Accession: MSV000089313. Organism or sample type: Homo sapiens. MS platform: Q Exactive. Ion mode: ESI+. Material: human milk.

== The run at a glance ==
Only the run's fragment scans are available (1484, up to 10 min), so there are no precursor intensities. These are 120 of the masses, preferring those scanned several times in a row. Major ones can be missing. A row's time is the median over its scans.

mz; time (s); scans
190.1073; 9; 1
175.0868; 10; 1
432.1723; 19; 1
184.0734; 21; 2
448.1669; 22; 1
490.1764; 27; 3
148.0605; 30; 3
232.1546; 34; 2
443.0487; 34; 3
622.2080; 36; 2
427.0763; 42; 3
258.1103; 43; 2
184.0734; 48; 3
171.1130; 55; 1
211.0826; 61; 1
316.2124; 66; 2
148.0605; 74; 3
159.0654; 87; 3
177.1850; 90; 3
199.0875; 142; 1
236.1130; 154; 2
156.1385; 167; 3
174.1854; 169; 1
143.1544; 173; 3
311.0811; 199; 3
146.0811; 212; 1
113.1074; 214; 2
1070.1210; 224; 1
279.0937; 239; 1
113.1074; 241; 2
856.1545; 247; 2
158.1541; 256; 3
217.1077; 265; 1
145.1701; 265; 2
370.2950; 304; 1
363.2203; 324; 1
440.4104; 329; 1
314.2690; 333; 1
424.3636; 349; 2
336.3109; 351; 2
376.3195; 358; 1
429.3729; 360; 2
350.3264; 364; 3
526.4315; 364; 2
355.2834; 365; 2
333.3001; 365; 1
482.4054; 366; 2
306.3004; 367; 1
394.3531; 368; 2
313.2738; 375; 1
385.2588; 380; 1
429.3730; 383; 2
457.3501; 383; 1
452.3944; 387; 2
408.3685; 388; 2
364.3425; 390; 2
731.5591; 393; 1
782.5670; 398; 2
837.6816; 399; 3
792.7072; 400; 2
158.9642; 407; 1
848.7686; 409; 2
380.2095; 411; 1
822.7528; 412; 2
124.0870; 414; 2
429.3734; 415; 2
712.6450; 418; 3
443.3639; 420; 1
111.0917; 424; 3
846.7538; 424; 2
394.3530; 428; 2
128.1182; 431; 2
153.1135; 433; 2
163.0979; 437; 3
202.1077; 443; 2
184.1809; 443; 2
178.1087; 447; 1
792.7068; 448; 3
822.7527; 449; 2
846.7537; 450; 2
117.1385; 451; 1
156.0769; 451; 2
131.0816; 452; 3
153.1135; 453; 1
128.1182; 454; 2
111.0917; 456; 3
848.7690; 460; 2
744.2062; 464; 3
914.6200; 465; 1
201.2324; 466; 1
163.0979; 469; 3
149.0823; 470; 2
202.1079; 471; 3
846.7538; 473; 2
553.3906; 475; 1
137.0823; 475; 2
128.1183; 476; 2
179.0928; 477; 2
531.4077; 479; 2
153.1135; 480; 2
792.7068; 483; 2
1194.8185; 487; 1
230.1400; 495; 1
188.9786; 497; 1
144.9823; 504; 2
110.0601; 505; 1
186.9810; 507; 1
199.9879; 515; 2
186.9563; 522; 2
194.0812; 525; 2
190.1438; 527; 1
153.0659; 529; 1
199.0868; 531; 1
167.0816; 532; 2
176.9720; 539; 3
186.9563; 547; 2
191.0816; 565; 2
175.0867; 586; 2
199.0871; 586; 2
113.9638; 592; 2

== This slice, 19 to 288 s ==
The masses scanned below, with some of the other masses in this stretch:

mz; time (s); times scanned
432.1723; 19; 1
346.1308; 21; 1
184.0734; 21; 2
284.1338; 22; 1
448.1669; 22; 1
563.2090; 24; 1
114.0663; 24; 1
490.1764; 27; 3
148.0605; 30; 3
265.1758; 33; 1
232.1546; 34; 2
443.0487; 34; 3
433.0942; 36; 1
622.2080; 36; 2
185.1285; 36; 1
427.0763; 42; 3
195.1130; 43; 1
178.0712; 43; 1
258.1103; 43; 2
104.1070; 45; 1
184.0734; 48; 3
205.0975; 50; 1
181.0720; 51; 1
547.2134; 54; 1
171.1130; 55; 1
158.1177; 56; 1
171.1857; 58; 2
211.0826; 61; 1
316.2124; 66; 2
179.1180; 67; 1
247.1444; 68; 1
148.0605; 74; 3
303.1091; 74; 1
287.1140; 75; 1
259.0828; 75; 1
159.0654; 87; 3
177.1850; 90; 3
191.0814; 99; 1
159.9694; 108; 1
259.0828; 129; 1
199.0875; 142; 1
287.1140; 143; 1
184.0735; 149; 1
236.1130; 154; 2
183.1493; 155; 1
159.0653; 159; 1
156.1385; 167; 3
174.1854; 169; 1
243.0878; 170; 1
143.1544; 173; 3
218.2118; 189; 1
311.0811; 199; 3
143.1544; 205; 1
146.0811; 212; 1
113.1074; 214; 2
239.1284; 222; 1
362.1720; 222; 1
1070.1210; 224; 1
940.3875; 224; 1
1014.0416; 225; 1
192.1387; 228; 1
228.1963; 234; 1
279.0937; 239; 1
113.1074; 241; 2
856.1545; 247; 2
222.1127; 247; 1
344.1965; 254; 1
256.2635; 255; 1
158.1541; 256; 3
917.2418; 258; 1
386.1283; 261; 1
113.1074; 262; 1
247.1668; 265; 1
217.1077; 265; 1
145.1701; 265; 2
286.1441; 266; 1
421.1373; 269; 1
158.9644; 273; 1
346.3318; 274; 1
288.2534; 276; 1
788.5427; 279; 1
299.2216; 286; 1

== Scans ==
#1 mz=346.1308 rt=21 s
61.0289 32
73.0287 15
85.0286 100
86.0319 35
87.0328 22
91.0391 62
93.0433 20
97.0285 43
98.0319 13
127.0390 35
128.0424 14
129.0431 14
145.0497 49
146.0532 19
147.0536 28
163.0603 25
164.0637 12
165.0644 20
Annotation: Low-mass fragments fit 163.0603 C6H11O5+, 145.0497 C6H9O4+, 127.0390 C6H7O3+, 97.0285 C5H5O2+, 91.0391 C3H7O3+, 85.0286 C4H5O2+, 73.0287 C3H5O2+, 61.0289 C2H5O2+. No formula scored well. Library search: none.

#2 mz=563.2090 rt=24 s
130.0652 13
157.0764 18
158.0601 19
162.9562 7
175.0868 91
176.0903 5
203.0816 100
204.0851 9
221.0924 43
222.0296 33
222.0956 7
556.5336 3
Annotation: Low-mass fragments fit 157.0764 C10H9N2+, 130.0652 C9H8N+. No formula scored well. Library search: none.

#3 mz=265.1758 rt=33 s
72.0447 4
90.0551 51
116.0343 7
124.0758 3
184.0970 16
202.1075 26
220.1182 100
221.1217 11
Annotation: The ion is C11H25N2O5+. Estimated probability 0.98.
Assigned peaks:
- 90.0551: C3H8NO2+
- 116.0343: C4H6NO3+
- 184.0970: C9H14NO3+
- 202.1075: C9H16NO4+
- 220.1182: C9H18NO5+

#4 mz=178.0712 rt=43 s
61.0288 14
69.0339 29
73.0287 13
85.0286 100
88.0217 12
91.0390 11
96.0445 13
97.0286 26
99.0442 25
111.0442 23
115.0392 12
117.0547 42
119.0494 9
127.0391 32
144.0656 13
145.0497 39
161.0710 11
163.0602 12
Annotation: The ion is C6H12NO5+. Estimated probability 0.93.
Chance of each structure for C6H13NO6 [M+H-H2O]+:
- 2-aminooxy-6-(hydroxymethyl)oxane-3,4,5-triol, NOC1OC(CO)C(O)C(O)C1O, p=0.27
- 4-aminooxy-6-(hydroxymethyl)oxane-2,3,5-triol, NOC1C(O)C(O)OC(CO)C1O, p=0.05
- 6-(aminooxymethyl)oxane-2,3,4,5-tetrol, NOCC1OC(O)C(O)C(O)C1O, p=0.04
- not listed, p=0.64
Assigned peaks:
- 61.0288: C2H5O2+
- 69.0339: C4H5O+
- 73.0287: C3H5O2+
- 85.0286: C4H5O2+
- 91.0390: C3H7O3+
- 96.0445: C5H6NO+
- 97.0286: C5H5O2+
- 99.0442: C5H7O2+
- 115.0392: C5H7O3+
- 117.0547: C5H9O3+

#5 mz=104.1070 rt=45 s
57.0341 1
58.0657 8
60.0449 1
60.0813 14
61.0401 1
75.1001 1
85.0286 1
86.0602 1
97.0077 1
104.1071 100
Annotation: The ion is C5H14NO+. May be an in-source fragment. Estimated probability 1.00.
Assigned peaks:
- 57.0341: C3H5O+
- 58.0657: C3H8N+
- 60.0449: C2H6NO+
- 60.0813: C3H10N+
- 104.1071: C5H14NO+ (precursor)

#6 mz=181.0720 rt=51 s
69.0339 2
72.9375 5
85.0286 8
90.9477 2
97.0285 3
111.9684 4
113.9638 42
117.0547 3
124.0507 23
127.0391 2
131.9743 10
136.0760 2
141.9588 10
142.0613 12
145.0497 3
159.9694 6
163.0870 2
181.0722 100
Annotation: The ion is C7H9N4O2+.

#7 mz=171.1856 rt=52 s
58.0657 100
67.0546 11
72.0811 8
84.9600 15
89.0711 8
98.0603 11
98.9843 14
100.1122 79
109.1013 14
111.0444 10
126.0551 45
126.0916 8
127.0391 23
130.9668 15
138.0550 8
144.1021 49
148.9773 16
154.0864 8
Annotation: Tentative composition C10H23N2+. Much of the strong signal is not assigned to this ion.

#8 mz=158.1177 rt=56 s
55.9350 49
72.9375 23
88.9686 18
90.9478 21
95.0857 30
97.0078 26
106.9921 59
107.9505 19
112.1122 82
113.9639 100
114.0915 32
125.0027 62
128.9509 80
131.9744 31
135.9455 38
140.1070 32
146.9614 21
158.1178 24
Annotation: Ion C8H16NO2+, likely [M+H]+ of C8H15NO2; structure open. Much of the strong signal is not assigned to this ion.

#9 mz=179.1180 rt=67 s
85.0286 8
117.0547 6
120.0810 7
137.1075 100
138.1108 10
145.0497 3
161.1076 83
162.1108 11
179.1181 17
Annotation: The ion is C10H15N2O+. Estimated probability 0.99.
Assigned peaks:
- 120.0810: C8H10N+
- 137.1075: C8H13N2+
- 161.1076: C10H13N2+
- 179.1181: C10H15N2O+ (precursor)

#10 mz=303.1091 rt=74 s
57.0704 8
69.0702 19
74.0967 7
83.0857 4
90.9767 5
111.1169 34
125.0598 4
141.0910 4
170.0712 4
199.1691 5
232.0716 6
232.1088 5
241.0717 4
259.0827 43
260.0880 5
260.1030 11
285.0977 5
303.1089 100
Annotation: Ion C14H15N4O4+, likely [M+H]+ of C14H14N4O4; structure open. Estimated probability 0.94. Likely class: Pteridines and derivatives.
Assigned peaks:
- 57.0704: C4H9+
- 69.0702: C5H9+
- 83.0857: C6H11+
- 125.0598: C7H9O2+
- 170.0712: C10H8N3+
- 232.0716: C11H10N3O3+
- 232.1088: C12H14N3O2+
- 241.0717: C12H9N4O2+
- 259.0827: C12H11N4O3+
- 260.1030: C13H14N3O3+
- 285.0977: C14H13N4O3+
- 303.1089: C14H15N4O4+ (precursor)

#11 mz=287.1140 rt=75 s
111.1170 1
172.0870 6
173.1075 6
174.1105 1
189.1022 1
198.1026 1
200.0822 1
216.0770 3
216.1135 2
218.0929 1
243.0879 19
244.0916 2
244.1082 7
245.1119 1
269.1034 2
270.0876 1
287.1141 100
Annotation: [M+H]+ of C14H14N4O3; a weak lead is 10-(2-hydroxyethyl)-7,8-dimethylbenzo[g]pteridine-2,4-dione, Cc1cc2nc3c(=O)[nH]c(=O)nc-3n(CCO)c2cc1C or something close to it. Estimated probability 0.53. Likely class: Pteridines and derivatives.
Chance of each structure for C14H14N4O3 [M+H]+:
- 10-(2-hydroxyethyl)-7,8-dimethylbenzo[g]pteridine-2,4-dione, Cc1cc2nc3c(=O)[nH]c(=O)nc-3n(CCO)c2cc1C, p=0.43
- not listed, p=0.57
Assigned peaks:
- 172.0870: C10H10N3+
- 173.1075: C11H13N2+
- 189.1022: C11H13N2O+
- 198.1026: C12H12N3+
- 200.0822: C11H10N3O+
- 216.0770: C11H10N3O2+
- 216.1135: C12H14N3O+
- 243.0879: C12H11N4O2+
- 244.1082: C13H14N3O2+
- 269.1034: C14H13N4O2+
- 270.0876: C14H12N3O3+
- 287.1141: C14H15N4O3+ (precursor)

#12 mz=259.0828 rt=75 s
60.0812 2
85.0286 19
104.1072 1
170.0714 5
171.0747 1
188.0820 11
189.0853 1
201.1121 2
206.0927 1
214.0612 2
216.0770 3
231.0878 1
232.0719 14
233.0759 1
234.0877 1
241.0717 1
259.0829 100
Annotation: Formula only (level 4): ion C12H11N4O3+; adduct uncertain.
Assigned peaks:
- 85.0286: C4H5O2+
- 170.0714: C10H8N3+
- 188.0820: C10H10N3O+
- 214.0612: C11H8N3O2+
- 216.0770: C11H10N3O2+
- 232.0719: C11H10N3O3+
- 241.0717: C12H9N4O2+
- 259.0829: C12H11N4O3+ (precursor)

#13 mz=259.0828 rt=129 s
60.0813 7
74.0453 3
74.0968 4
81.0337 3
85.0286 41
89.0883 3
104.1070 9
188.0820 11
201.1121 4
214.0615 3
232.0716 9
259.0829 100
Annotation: Mass differences fit HCN to 232.0716. Formula candidates: C12H11N4O3+, score 0.62. The first would be C12H10N4O3 as [M+H]+. Assuming C12H11N4O3+: fragment formulas: 232.0716 C11H10N3O3+, 214.0615 C11H8N3O2+, 188.0820 C10H10N3O+, 85.0286 C4H5O2+, 81.0337 C5H5O+. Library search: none.

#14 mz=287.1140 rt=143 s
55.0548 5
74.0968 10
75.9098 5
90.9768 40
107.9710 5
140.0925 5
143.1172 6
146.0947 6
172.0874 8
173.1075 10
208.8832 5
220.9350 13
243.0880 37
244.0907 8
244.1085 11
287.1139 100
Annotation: Mass differences fit HNCO to 244.1085, C2H8NO4P to 146.0947. Low-mass fragments fit 173.1075 C11H13N2+, 172.0874 C10H10N3+, 74.0968 C4H12N+, 55.0548 C4H7+. No formula scored well. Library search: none.

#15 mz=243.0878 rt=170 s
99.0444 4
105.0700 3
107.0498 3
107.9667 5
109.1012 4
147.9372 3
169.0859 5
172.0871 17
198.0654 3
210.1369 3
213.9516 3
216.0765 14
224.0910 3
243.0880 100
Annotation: [M+H]+ of C12H10N4O2; probably lumichrome, Cc1cc2nc3[nH]c(=O)[nH]c(=O)c3nc2cc1C or a near isomer. Estimated probability 0.83.
Chance of each structure for C12H10N4O2 [M+H]+:
- lumichrome, Cc1cc2nc3[nH]c(=O)[nH]c(=O)c3nc2cc1C, p=0.33
- 9,10-dimethylbenzo[g]pteridine-2,4-dione, Cc1cccc2nc3c(=O)[nH]c(=O)nc-3n(C)c12, p=0.08
- not listed, p=0.59
Assigned peaks:
- 99.0444: C5H7O2+
- 105.0700: C8H9+
- 107.0498: C7H7O+
- 172.0871: C10H10N3+
- 198.0654: C11H8N3O+
- 216.0765: C11H10N3O2+
- 243.0880: C12H11N4O2+ (precursor)

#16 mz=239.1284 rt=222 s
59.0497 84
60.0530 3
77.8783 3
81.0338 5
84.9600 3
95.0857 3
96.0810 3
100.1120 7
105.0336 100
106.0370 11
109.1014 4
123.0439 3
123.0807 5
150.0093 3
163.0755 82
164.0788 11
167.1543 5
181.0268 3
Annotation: Ion C13H19O4+, likely [M+H]+ of C13H18O4; structure open. Estimated probability 0.97.
Chance of each structure for C13H18O4 [M+H]+:
- 1-(1-hydroxypropan-2-yloxy)propan-2-yl benzoate, CC(CO)OCC(C)OC(=O)c1ccccc1, p=0.05
- 3-(3-hydroxypropoxy)propyl benzoate, O=C(OCCCOCCCO)c1ccccc1, p=0.04
- 1-(2-hydroxypropoxy)propan-2-yl benzoate, CC(O)COCC(C)OC(=O)c1ccccc1, p=0.03
- not listed, p=0.88
Assigned peaks:
- 59.0497: C3H7O+
- 81.0338: C5H5O+
- 105.0336: C7H5O+
- 109.1014: C8H13+
- 123.0807: C8H11O+
- 163.0755: C10H11O2+

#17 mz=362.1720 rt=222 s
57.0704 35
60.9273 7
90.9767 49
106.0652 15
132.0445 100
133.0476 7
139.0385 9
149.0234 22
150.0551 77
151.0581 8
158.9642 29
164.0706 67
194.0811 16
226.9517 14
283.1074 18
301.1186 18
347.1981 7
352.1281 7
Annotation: Ion C18H24N3O5+, likely [M+NH4]+ of C18H20N2O5; structure open. Estimated probability 0.97. Likely class: Benzene and substituted derivatives.
Chance of each structure for C18H20N2O5 [M+NH4]+:
- COC(=O)Nc1ccc(Cc2ccc(NC(=O)OCCO)cc2)cc1 (in silico), p=0.22
- not listed, p=0.78
Assigned peaks:
- 57.0704: C4H9+
- 106.0652: C7H8N+
- 132.0445: C8H6NO+
- 139.0385: C7H7O3+
- 149.0234: C8H5O3+
- 150.0551: C8H8NO2+
- 164.0706: C9H10NO2+
- 194.0811: C10H12NO3+
- 283.1074: C16H15N2O3+
- 301.1186: C16H17N2O4+

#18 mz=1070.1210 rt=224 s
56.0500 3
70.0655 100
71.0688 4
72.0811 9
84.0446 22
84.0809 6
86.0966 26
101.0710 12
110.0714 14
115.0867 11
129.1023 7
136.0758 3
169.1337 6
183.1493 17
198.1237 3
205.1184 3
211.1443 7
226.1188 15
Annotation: Low-mass fragments fit 169.1337 C9H17N2O+, 129.1023 C6H13N2O+, 115.0867 C5H11N2O+, 110.0714 C5H8N3+, 101.0710 C4H9N2O+, 86.0966 C5H12N+, 84.0809 C5H10N+, 84.0446 C4H6NO+, 72.0811 C4H10N+, 70.0655 C4H8N+. No formula scored well. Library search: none.

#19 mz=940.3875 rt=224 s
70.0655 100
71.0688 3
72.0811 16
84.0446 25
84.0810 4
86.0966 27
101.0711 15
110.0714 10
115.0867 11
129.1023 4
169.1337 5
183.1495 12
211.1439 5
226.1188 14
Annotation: Low-mass fragments fit 115.0867 C5H11N2O+, 110.0714 C5H8N3+, 101.0711 C4H9N2O+, 86.0966 C5H12N+, 84.0446 C4H6NO+, 72.0811 C4H10N+, 70.0655 C4H8N+. No formula scored well. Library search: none.

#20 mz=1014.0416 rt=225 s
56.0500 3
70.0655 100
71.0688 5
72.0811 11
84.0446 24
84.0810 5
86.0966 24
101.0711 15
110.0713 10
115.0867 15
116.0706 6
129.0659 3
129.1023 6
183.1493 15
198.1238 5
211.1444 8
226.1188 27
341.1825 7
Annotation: Low-mass fragments fit 129.1023 C6H13N2O+, 116.0706 C5H10NO2+, 115.0867 C5H11N2O+, 110.0713 C5H8N3+, 101.0711 C4H9N2O+, 86.0966 C5H12N+, 84.0446 C4H6NO+, 72.0811 C4H10N+, 70.0655 C4H8N+. No formula scored well. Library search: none.

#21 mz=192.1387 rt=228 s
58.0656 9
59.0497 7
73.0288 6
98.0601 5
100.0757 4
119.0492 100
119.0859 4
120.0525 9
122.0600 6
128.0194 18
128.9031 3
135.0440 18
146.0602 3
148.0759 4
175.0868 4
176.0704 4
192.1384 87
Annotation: The ion is C12H18NO+. Estimated probability 1.00.
Assigned peaks:
- 58.0656: C3H8N+
- 59.0497: C3H7O+
- 98.0601: C5H8NO+
- 119.0492: C8H7O+
- 122.0600: C7H8NO+
- 148.0759: C9H10NO+
- 192.1384: C12H18NO+ (precursor)

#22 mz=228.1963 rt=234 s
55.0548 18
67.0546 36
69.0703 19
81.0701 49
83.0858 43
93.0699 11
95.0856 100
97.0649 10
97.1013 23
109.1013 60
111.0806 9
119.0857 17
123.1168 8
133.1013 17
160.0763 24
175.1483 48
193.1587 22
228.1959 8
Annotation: The ion is C13H26NO2+. Estimated probability 1.00.
Assigned peaks:
- 55.0548: C4H7+
- 67.0546: C5H7+
- 69.0703: C5H9+
- 81.0701: C6H9+
- 83.0858: C6H11+
- 93.0699: C7H9+
- 95.0856: C7H11+
- 97.0649: C6H9O+
- 97.1013: C7H13+
- 109.1013: C8H13+
- 111.0806: C7H11O+
- 119.0857: C9H11+
- 123.1168: C9H15+
- 133.1013: C10H13+
- 175.1483: C13H19+
- 193.1587: C13H21O+
- 228.1959: C13H26NO2+ (precursor)

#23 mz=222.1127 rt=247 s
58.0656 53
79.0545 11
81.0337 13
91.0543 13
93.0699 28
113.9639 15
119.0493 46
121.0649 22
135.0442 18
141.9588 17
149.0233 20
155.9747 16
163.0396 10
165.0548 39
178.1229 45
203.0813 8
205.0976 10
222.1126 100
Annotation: The ion is C12H16NO3+. Estimated probability 0.99.
Assigned peaks:
- 58.0656: C3H8N+
- 79.0545: C6H7+
- 81.0337: C5H5O+
- 91.0543: C7H7+
- 93.0699: C7H9+
- 119.0493: C8H7O+
- 121.0649: C8H9O+
- 135.0442: C8H7O2+
- 149.0233: C8H5O3+
- 163.0396: C9H7O3+
- 165.0548: C9H9O3+
- 178.1229: C11H16NO+
- 222.1126: C12H16NO3+ (precursor)

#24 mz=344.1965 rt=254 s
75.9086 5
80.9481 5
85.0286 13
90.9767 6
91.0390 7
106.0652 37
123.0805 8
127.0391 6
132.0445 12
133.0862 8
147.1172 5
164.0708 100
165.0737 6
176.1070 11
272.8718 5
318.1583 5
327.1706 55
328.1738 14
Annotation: Ion C19H26N3O3+, likely [M+NH4]+ of C19H22N2O3; structure open. Estimated probability 0.96. Likely class: Benzene and substituted derivatives.
Chance of each structure for C19H22N2O3 [M+NH4]+:
- COC(=O)Nc1ccc(Cc2ccc(NC(=O)C(C)C)cc2)cc1, p=0.47
- CCCC(=O)Nc1ccc(Cc2ccc(NC(=O)OC)cc2)cc1 (in silico), p=0.04
- not listed, p=0.49
Assigned peaks:
- 85.0286: C4H5O2+
- 91.0390: C3H7O3+
- 106.0652: C7H8N+
- 123.0805: C8H11O+
- 127.0391: C6H7O3+
- 132.0445: C8H6NO+
- 147.1172: C11H15+
- 164.0708: C9H10NO2+
- 176.1070: C11H14NO+
- 327.1706: C19H23N2O3+

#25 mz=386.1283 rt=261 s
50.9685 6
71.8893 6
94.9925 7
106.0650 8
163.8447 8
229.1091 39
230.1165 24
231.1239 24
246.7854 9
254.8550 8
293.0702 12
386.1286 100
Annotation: Ion C18H20N5O3S+, likely [M+H]+ of C18H19N5O3S; structure open. Estimated probability 0.94.
Chance of each structure for C18H19N5O3S [M+H]+:
- Nc1ccc(S(=O)(=O)Nc2nc3ccccc3nc2N2CCOCC2)cc1, p=0.11
- not listed, p=0.89
Assigned peaks:
- 106.0650: C7H8N+
- 229.1091: C12H13N4O+
- 230.1165: C12H14N4O+•
- 231.1239: C12H15N4O+
- 293.0702: C12H13N4O3S+
- 386.1286: C18H20N5O3S+ (precursor)

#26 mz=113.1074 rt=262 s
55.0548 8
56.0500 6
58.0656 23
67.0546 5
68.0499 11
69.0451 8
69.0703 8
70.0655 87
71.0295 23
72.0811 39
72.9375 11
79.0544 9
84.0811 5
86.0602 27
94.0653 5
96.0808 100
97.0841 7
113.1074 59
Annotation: The ion is C6H13N2+. Estimated probability 1.00.
Assigned peaks:
- 55.0548: C4H7+
- 56.0500: C3H6N+
- 58.0656: C3H8N+
- 67.0546: C5H7+
- 68.0499: C4H6N+
- 69.0451: C3H5N2+
- 69.0703: C5H9+
- 70.0655: C4H8N+
- 72.0811: C4H10N+
- 84.0811: C5H10N+
- 96.0808: C6H10N+
- 113.1074: C6H13N2+ (precursor)

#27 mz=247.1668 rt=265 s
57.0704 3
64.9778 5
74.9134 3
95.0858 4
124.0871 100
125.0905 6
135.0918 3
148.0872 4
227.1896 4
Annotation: The ion is C12H19N6+. Estimated probability 0.92.
Assigned peaks:
- 95.0858: C7H11+
- 124.0871: C6H10N3+
- 148.0872: C8H10N3+

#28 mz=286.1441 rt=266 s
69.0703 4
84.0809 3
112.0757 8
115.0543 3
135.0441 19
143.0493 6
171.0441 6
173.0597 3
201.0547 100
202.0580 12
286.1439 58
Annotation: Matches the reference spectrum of Piperine. Formula C17H19NO3, ion [M+H]+, structure O=C(C=CC=Cc1ccc2c(c1)OCO2)N1CCCCC1.
Assigned peaks:
- 69.0703: C5H9+
- 84.0809: C5H10N+ tetrahydropyridinium (piperidine type)
- 112.0757: C6H10NO+ from *C(=O)N1CCCCC1
- 115.0543: C9H7+
- 135.0441: C8H7O2+
- 143.0493: C10H7O+
- 171.0441: C11H7O2+
- 173.0597: C11H9O2+ from *C=CC=Cc1ccc2c(c1)OCO2
- 201.0547: C12H9O3+ from *C(=O)C=CC=Cc1ccc2c(c1)OCO2
- 286.1439: C17H20NO3+ (precursor)

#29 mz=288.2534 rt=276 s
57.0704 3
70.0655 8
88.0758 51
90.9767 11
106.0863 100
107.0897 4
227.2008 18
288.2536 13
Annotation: Level 2: Lauryl diethanolamide | C16H33NO3 | [M+H]+ | CCCCCCCCCCCC(=O)N(CCO)CCO Chain isomers are possible.
Assigned peaks:
- 57.0704: C4H9+
- 70.0655: C4H8N+
- 88.0758: C4H10NO+
- 106.0863: C4H12NO2+
- 227.2008: C14H27O2+
- 288.2536: C16H34NO3+ (precursor)

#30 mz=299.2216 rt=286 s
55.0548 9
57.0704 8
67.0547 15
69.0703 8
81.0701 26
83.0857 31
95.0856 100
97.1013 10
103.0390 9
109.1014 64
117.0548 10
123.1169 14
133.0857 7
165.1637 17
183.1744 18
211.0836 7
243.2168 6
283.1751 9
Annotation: The ion is C17H31O4+. Estimated probability 0.99.
Assigned peaks:
- 55.0548: C4H7+
- 57.0704: C4H9+
- 67.0547: C5H7+
- 69.0703: C5H9+
- 81.0701: C6H9+
- 83.0857: C6H11+
- 95.0856: C7H11+
- 97.1013: C7H13+
- 103.0390: C4H7O3+
- 109.1014: C8H13+
- 117.0548: C5H9O3+
- 123.1169: C9H15+
- 165.1637: C12H21+
- 183.1744: C12H23O+

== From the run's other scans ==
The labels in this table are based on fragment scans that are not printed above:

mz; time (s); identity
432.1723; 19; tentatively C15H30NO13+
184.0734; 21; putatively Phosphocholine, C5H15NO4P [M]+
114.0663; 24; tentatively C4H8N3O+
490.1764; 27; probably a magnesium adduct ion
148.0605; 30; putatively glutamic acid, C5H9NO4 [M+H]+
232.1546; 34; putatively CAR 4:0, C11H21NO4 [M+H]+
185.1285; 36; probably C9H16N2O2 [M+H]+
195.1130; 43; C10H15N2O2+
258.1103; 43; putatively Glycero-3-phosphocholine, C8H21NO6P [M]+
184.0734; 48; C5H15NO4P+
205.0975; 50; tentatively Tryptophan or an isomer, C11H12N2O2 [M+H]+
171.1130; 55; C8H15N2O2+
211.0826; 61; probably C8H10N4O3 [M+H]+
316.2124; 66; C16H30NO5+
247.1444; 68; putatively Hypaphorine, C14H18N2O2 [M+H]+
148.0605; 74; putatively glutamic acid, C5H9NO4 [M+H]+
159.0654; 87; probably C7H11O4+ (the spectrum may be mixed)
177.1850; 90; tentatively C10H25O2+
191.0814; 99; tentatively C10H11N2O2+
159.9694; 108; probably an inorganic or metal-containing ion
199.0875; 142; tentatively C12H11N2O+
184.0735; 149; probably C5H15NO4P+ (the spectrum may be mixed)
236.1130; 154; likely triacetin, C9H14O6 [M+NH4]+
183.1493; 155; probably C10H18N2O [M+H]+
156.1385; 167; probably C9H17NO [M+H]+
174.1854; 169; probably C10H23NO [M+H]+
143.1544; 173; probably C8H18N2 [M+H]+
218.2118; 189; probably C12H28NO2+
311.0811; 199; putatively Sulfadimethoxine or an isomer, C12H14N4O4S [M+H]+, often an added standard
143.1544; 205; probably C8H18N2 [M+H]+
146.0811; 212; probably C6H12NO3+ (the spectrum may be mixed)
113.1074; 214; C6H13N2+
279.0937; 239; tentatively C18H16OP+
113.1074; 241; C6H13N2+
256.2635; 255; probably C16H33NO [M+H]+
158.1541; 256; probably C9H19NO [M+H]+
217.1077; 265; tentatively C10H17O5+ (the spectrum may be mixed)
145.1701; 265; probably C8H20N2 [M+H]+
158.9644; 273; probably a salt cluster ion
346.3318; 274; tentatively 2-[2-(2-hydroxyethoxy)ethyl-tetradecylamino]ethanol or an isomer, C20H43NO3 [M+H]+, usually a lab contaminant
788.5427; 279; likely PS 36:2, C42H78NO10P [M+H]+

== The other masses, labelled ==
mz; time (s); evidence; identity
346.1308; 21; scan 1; unlabelled
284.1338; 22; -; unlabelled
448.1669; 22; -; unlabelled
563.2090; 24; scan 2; unlabelled
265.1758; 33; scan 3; C11H25N2O5+
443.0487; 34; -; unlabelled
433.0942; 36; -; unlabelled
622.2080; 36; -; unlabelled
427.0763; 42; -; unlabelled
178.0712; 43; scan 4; C6H12NO5+
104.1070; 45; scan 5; C5H14NO+
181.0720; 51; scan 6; probably C7H9N4O2+
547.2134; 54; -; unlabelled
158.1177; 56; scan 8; probably C8H15NO2 [M+H]+ (the spectrum may be mixed)
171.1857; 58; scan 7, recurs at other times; tentatively C10H23N2+ (the spectrum may be mixed) (perhaps background, or a peak's tail)
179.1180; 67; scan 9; C10H15N2O+
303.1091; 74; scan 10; probably C14H14N4O4 [M+H]+
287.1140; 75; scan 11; tentatively 10-(2-hydroxyethyl)-7,8-dimethylbenzo[g]pteridine-2,4-dione or an isomer, C14H14N4O3 [M+H]+
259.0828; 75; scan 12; C12H11N4O3+
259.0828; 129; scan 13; unlabelled
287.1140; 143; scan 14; unlabelled
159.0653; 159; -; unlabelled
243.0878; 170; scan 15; likely lumichrome or an isomer, C12H10N4O2 [M+H]+
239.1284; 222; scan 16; probably C13H18O4 [M+H]+
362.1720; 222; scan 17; probably C18H20N2O5 [M+NH4]+
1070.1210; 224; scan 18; unlabelled
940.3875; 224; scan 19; unlabelled
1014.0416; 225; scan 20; unlabelled
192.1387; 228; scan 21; C12H18NO+
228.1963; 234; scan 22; C13H26NO2+
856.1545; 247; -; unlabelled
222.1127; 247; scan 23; C12H16NO3+
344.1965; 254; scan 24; probably C19H22N2O3 [M+NH4]+
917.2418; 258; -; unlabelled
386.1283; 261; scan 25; probably C18H19N5O3S [M+H]+
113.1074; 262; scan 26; C6H13N2+
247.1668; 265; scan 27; C12H19N6+
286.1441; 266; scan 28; putatively Piperine, C17H19NO3 [M+H]+
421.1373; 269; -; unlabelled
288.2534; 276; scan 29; putatively Lauryl diethanolamide or an isomer, C16H33NO3 [M+H]+, usually a lab contaminant
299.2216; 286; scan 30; C17H31O4+